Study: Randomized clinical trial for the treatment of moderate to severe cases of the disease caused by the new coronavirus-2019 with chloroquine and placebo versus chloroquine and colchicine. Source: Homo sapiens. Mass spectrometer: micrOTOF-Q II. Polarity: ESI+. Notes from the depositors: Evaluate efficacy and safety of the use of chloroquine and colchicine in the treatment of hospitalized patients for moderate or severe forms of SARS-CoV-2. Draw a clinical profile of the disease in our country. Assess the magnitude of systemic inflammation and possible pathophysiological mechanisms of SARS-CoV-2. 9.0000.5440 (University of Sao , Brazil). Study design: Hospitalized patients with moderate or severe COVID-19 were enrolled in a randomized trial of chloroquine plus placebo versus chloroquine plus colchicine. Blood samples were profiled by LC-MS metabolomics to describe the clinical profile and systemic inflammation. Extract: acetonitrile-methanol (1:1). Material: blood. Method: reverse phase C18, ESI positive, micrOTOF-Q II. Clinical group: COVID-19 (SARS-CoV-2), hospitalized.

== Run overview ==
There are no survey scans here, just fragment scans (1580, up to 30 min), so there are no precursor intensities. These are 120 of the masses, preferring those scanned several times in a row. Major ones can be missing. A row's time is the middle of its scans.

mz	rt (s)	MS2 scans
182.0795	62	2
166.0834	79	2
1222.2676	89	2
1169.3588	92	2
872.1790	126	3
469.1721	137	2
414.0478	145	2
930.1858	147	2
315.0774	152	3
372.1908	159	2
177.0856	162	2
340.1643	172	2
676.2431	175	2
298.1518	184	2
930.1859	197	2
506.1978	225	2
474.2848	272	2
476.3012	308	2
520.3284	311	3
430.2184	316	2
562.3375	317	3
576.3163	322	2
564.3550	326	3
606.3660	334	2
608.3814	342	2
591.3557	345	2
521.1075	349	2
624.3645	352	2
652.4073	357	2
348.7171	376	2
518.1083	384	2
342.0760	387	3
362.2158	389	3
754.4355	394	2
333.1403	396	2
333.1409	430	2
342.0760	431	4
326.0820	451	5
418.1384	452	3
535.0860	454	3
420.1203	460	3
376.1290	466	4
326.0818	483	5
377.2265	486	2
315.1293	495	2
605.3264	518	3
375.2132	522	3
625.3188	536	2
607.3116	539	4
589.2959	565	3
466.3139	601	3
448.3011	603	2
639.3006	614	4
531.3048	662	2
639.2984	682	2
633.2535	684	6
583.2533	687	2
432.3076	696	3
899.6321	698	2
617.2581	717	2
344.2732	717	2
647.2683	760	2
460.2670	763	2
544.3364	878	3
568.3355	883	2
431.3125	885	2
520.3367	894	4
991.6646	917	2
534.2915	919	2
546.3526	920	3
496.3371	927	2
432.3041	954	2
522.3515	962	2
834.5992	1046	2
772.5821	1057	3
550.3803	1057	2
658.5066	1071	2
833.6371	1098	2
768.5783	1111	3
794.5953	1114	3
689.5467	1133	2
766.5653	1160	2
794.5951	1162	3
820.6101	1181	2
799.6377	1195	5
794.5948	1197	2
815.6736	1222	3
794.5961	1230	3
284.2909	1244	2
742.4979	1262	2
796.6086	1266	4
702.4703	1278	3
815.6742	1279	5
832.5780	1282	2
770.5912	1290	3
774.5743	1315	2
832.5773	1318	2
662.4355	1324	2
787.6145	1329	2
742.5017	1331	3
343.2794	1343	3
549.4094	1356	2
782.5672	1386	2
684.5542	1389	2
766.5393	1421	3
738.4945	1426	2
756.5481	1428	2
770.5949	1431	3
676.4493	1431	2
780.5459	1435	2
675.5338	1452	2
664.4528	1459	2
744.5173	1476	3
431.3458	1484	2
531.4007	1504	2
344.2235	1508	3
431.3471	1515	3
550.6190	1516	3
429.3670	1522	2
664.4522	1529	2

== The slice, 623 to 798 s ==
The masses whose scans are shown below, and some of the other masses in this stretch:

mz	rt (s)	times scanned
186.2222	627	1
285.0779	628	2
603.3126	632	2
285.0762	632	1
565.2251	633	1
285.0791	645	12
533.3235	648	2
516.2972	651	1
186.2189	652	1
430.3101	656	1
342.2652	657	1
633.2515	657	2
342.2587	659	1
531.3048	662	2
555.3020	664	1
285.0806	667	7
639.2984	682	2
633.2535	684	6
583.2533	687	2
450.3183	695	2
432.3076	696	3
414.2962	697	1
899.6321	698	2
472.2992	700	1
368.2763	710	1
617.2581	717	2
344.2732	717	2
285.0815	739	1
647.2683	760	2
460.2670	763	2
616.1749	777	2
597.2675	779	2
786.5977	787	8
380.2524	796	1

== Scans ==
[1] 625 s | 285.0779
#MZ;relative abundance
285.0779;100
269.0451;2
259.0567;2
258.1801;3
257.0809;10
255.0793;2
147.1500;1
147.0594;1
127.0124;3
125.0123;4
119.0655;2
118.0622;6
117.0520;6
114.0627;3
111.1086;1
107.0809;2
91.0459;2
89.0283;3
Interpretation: Ion formula C16H14ClN2O+; adduct and structure open. A better scan would help confirm this.

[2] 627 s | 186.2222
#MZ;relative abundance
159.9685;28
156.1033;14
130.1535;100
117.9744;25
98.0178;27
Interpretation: Best ion formula, uncertain: C12H28N+. Some main peaks are unassigned, so the spectrum may be mixed.

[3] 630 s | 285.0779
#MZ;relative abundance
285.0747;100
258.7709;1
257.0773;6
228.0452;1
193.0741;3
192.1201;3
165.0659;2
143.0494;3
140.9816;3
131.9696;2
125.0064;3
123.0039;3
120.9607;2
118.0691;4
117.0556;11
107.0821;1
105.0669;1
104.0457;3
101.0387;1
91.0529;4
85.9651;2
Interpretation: Ion C16H14ClN2O+, likely [M+H]+ of C16H13ClN2O; structure open.

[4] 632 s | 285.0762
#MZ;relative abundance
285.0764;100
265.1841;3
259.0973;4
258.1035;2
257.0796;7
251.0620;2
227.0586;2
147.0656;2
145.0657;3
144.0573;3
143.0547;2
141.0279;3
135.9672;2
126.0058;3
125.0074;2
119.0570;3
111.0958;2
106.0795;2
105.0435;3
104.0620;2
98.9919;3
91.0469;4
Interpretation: Ion formula C16H14ClN2O+; adduct and structure open. A better scan would help confirm this.

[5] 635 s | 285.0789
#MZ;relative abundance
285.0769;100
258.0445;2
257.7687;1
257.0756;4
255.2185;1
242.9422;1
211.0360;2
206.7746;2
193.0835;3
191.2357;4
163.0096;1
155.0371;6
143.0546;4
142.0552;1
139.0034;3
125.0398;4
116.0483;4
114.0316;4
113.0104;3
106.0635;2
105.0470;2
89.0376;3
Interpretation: Ion formula C16H14ClN2O+; adduct and structure open. A better scan would help confirm this.

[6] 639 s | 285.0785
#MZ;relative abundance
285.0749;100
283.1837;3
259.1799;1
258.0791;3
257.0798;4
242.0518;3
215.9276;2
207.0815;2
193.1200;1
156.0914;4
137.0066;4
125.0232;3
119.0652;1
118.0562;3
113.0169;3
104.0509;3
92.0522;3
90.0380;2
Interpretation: Ion formula C16H14ClN2O+; adduct and structure open. A better scan would help confirm this.

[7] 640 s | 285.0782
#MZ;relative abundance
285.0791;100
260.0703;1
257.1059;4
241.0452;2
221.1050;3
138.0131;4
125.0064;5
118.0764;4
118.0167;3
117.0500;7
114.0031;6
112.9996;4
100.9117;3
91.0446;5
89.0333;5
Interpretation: Ion formula C16H14ClN2O+; adduct and structure open. A better scan would help confirm this.

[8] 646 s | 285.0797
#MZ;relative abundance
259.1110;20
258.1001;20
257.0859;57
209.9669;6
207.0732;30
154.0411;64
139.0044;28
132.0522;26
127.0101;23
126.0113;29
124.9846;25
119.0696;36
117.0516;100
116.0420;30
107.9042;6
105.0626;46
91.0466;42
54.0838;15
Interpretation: Losses from the precursor: CO to 257.0859. Fragments with one fitting formula: 119.0696 C5H11O3+.

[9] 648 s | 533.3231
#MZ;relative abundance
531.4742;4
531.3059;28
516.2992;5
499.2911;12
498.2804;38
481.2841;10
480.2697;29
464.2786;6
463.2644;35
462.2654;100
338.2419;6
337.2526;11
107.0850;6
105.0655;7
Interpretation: [M+NH4]+ of C26H45NO7S; a weak lead is Taurocholic acid, CC(CCC(=O)NCCS(=O)(=O)O)C1CCC2C3C(O)CC4CC(O)CCC4(C)C3CC(O)C12C or something close to it.
Annotated peaks:
516.2992: C26H46NO7S+ (NH3 lost)
463.2644: C25H39N2O4S+
462.2654: C26H40NO4S+
107.0850: C8H11+
105.0655: C3H9N2O2+
Possible structures for C26H45NO7S [M+NH4]+ (probability):
17% Taurocholic acid, CC(CCC(=O)NCCS(=O)(=O)O)C1CCC2C3C(O)CC4CC(O)CCC4(C)C3CC(O)C12C
9% CC(CCC(=O)NCCS(=O)(=O)O)C1CCC2C3C(O)CC4CC(O)CCC4(C)C3(O)CCC12C
5% CC(CCC(=O)NCCS(=O)(=O)O)C1CCC2C3CC(O)C4CC(O)CCC4(C)C3CC(O)C12C
69% not listed

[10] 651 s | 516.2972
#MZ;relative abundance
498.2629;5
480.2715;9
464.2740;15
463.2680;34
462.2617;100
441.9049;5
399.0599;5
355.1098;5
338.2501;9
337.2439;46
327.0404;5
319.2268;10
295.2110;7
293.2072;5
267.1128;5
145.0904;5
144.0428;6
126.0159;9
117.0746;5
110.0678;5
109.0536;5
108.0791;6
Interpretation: Comes out with scan 9, and the two masses fit one molecule, C26H45NO7S, as [M+NH4]+ there and [M+H]+ here. [M+H]+ of C26H45NO7S; a weak lead is Taurocholic acid, CC(CCC(=O)NCCS(=O)(=O)O)C1CCC2C3C(O)CC4CC(O)CCC4(C)C3CC(O)C12C or something close to it.
Annotated peaks:
480.2715: C26H42NO5S+ (2 H2O lost)
293.2072: C18H29O3+
144.0428: C9H6NO+
108.0791: C7H10N+

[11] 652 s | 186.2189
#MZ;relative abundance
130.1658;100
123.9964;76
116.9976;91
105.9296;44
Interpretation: Best ion formula, uncertain: C12H28N+. A better scan would help confirm this. Some main peaks are unassigned, so the spectrum may be mixed.

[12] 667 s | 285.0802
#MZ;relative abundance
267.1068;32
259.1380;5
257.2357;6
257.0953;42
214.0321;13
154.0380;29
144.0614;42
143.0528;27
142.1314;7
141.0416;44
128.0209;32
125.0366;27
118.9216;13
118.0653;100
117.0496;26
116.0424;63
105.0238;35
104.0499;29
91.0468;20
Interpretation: Losses from the precursor: C2H8NO4P to 144.0614. Fragments with one fitting formula: 118.0653 C8H8N+, 104.0499 C7H6N+.

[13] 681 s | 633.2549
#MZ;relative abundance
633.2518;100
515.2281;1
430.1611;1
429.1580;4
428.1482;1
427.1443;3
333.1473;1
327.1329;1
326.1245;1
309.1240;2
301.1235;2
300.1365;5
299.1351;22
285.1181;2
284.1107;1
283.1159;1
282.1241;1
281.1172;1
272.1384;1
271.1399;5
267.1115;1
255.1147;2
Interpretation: Best ion formula, uncertain: C33H37N4O9+.
Annotated peaks:
633.2518: C33H37N4O9+ precursor
333.1473: C22H21O3+
327.1329: C18H19N2O4+
281.1172: C18H17O3+
272.1384: C15H18N3O2+
267.1115: C16H15N2O2+
255.1147: C20H15+

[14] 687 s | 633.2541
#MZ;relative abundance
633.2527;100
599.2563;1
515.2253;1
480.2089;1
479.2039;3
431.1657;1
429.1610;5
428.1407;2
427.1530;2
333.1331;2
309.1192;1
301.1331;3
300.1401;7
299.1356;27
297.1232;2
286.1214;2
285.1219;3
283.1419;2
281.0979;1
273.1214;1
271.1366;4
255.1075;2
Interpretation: Formula candidates: C33H37N4O9+, score 0.13.

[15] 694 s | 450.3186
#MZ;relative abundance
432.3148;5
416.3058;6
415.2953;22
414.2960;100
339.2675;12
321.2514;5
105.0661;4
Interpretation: [M+H]+ of C26H43NO5; best candidate, uncertain: glycodeoxycholic acid, CC(CCC(=O)NCC(=O)O)C1CCC2C3CCC4CC(O)CCC4(C)C3CC(O)C12C.
Annotated peaks:
414.2960: C26H40NO3+ (2 H2O lost)
339.2675: C24H35O+
Possible structures for C26H43NO5 [M+H]+ (probability):
68% glycodeoxycholic acid, CC(CCC(=O)NCC(=O)O)C1CCC2C3CCC4CC(O)CCC4(C)C3CC(O)C12C
5% Glycoursodeoxycholic acid, CC(CCC(=O)NCC(=O)O)C1CCC2C3C(O)CC4CC(O)CCC4(C)C3CCC12C
27% not listed

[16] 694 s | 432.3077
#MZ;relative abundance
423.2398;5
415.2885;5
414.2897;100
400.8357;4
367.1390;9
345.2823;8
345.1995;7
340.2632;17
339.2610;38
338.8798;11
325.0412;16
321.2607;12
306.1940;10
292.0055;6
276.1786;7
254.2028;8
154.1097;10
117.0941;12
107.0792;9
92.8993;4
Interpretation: Elutes with scan 15, and the two masses fit one molecule, C26H43NO5, as [M+H]+ there and [M+H-H2O]+ here. So this ion is probably C26H42NO4+.

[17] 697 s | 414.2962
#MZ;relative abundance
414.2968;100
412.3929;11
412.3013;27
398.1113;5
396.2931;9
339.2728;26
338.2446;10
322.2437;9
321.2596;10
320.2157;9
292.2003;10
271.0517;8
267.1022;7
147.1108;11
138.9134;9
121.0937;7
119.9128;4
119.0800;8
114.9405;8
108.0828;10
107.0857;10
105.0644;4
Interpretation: Best ion formula, uncertain: C26H40NO3+. This ion alone may not settle the call.

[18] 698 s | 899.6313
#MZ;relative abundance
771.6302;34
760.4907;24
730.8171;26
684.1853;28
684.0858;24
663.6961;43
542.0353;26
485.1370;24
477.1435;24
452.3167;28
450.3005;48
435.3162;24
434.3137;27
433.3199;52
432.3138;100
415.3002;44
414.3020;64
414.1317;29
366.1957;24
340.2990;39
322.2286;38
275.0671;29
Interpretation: Elutes with scan 15, and together they fit one molecule, C26H43NO5, as [M+H]+ there and [2M+H]+ here. That would make the ion C52H87N2O10+.
Annotated peaks:
760.4907: C43H70NO10+
433.3199: C29H41N2O+
414.1317: C25H20NO5+
340.2990: C24H38N+

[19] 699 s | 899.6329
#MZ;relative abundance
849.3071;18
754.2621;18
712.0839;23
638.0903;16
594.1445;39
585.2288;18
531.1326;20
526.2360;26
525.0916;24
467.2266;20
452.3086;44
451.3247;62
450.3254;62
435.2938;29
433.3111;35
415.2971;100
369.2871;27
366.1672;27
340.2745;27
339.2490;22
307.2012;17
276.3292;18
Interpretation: Comes out with scan 15, and together they fit one molecule, C26H43NO5, as [M+H]+ there and [2M+H]+ here. The ion is then C52H87N2O10+.
Annotated peaks:
451.3247: C23H47O8+
435.2938: C22H43O8+
369.2871: C24H37N2O+
366.1672: C22H24NO4+
307.2012: C17H27N2O3+

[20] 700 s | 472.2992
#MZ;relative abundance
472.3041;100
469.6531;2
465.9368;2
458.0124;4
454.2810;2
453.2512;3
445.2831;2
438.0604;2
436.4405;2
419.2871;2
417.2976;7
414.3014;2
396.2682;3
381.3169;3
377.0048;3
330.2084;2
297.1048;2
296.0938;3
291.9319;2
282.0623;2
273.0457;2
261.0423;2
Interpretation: Best ion formula, uncertain: C26H43NNaO5+. This ion alone may not settle the call.

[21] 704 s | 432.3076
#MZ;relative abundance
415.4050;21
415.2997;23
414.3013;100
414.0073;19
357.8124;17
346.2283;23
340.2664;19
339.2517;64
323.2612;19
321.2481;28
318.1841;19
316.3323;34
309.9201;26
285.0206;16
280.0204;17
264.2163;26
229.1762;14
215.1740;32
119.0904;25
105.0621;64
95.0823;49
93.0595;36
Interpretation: Appears at about the same time as scan 15, and the two masses fit one molecule, C26H43NO5, as [M+H]+ there and [M+H-H2O]+ here. So this ion is probably C26H42NO4+.

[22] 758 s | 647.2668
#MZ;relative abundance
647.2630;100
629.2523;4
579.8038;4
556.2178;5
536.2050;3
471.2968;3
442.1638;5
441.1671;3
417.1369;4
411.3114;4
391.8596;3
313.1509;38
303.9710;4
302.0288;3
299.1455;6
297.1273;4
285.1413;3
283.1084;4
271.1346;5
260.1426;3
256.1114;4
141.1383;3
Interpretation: Losses from the precursor: H2O to 629.2523. Fragments with one fitting formula: 141.1383 C8H17N2+.

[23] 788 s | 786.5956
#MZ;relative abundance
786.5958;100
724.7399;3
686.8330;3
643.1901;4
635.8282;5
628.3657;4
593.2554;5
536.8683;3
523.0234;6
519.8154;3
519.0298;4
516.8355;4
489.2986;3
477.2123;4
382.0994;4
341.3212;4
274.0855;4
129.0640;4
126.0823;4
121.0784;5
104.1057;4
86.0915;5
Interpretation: Best ion formula, uncertain: C44H85NO8P+. A better scan would help confirm this.

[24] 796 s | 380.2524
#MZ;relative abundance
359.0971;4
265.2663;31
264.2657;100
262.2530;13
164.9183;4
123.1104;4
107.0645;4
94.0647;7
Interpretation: Ion formula C18H39NO5P+; adduct and structure open.

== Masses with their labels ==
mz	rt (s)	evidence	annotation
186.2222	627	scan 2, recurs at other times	tentatively C12H28N+ (the spectrum may be mixed) (perhaps background, or a peak's tail)
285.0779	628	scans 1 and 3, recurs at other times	probably C16H13ClN2O [M+H]+ (perhaps background, or a peak's tail)
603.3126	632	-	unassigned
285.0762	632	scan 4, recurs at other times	probably C16H14ClN2O+ (perhaps background, or a peak's tail)
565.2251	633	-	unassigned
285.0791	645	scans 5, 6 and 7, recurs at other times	probably C16H14ClN2O+ (perhaps background, or a peak's tail)
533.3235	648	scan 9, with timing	probably [M+NH4]+ of the molecule that gives 516.2972 (tentatively Taurocholic acid or an isomer)
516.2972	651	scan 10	tentatively Taurocholic acid or an isomer, C26H45NO7S [M+H]+
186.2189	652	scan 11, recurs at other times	tentatively C12H28N+ (the spectrum may be mixed) (perhaps background, or a peak's tail)
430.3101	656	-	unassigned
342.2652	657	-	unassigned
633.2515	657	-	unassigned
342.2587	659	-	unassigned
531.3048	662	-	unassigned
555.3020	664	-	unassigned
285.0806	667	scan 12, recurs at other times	unassigned (perhaps background, or a peak's tail)
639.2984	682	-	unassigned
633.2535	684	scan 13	tentatively C33H37N4O9+
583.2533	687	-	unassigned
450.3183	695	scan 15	tentatively glycodeoxycholic acid, C26H43NO5 [M+H]+
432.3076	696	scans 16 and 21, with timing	probably [M+H-H2O]+ of the molecule that gives 450.3183 (tentatively glycodeoxycholic acid)
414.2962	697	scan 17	tentatively C26H40NO3+
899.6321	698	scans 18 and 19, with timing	probably [2M+H]+ of the molecule that gives 450.3183 (tentatively glycodeoxycholic acid)
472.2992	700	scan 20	tentatively C26H43NNaO5+
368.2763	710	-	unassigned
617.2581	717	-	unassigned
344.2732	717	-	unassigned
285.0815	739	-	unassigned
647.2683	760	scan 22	unassigned
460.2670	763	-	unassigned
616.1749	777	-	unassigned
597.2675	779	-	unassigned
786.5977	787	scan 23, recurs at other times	tentatively C44H85NO8P+ (perhaps background, or a peak's tail)
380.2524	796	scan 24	probably C18H39NO5P+

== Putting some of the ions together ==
- At 651 s, 2 masses probably come from one molecule, tentatively Taurocholic acid or an isomer (C26H45NO7S): 516.2972 [M+H]+ and 533.3235 [M+NH4]+.
- At 695 s, 3 masses probably come from one molecule, tentatively glycodeoxycholic acid (C26H43NO5): 450.3183 [M+H]+, 432.3076 [M+H-H2O]+ and 899.6321 [2M+H]+.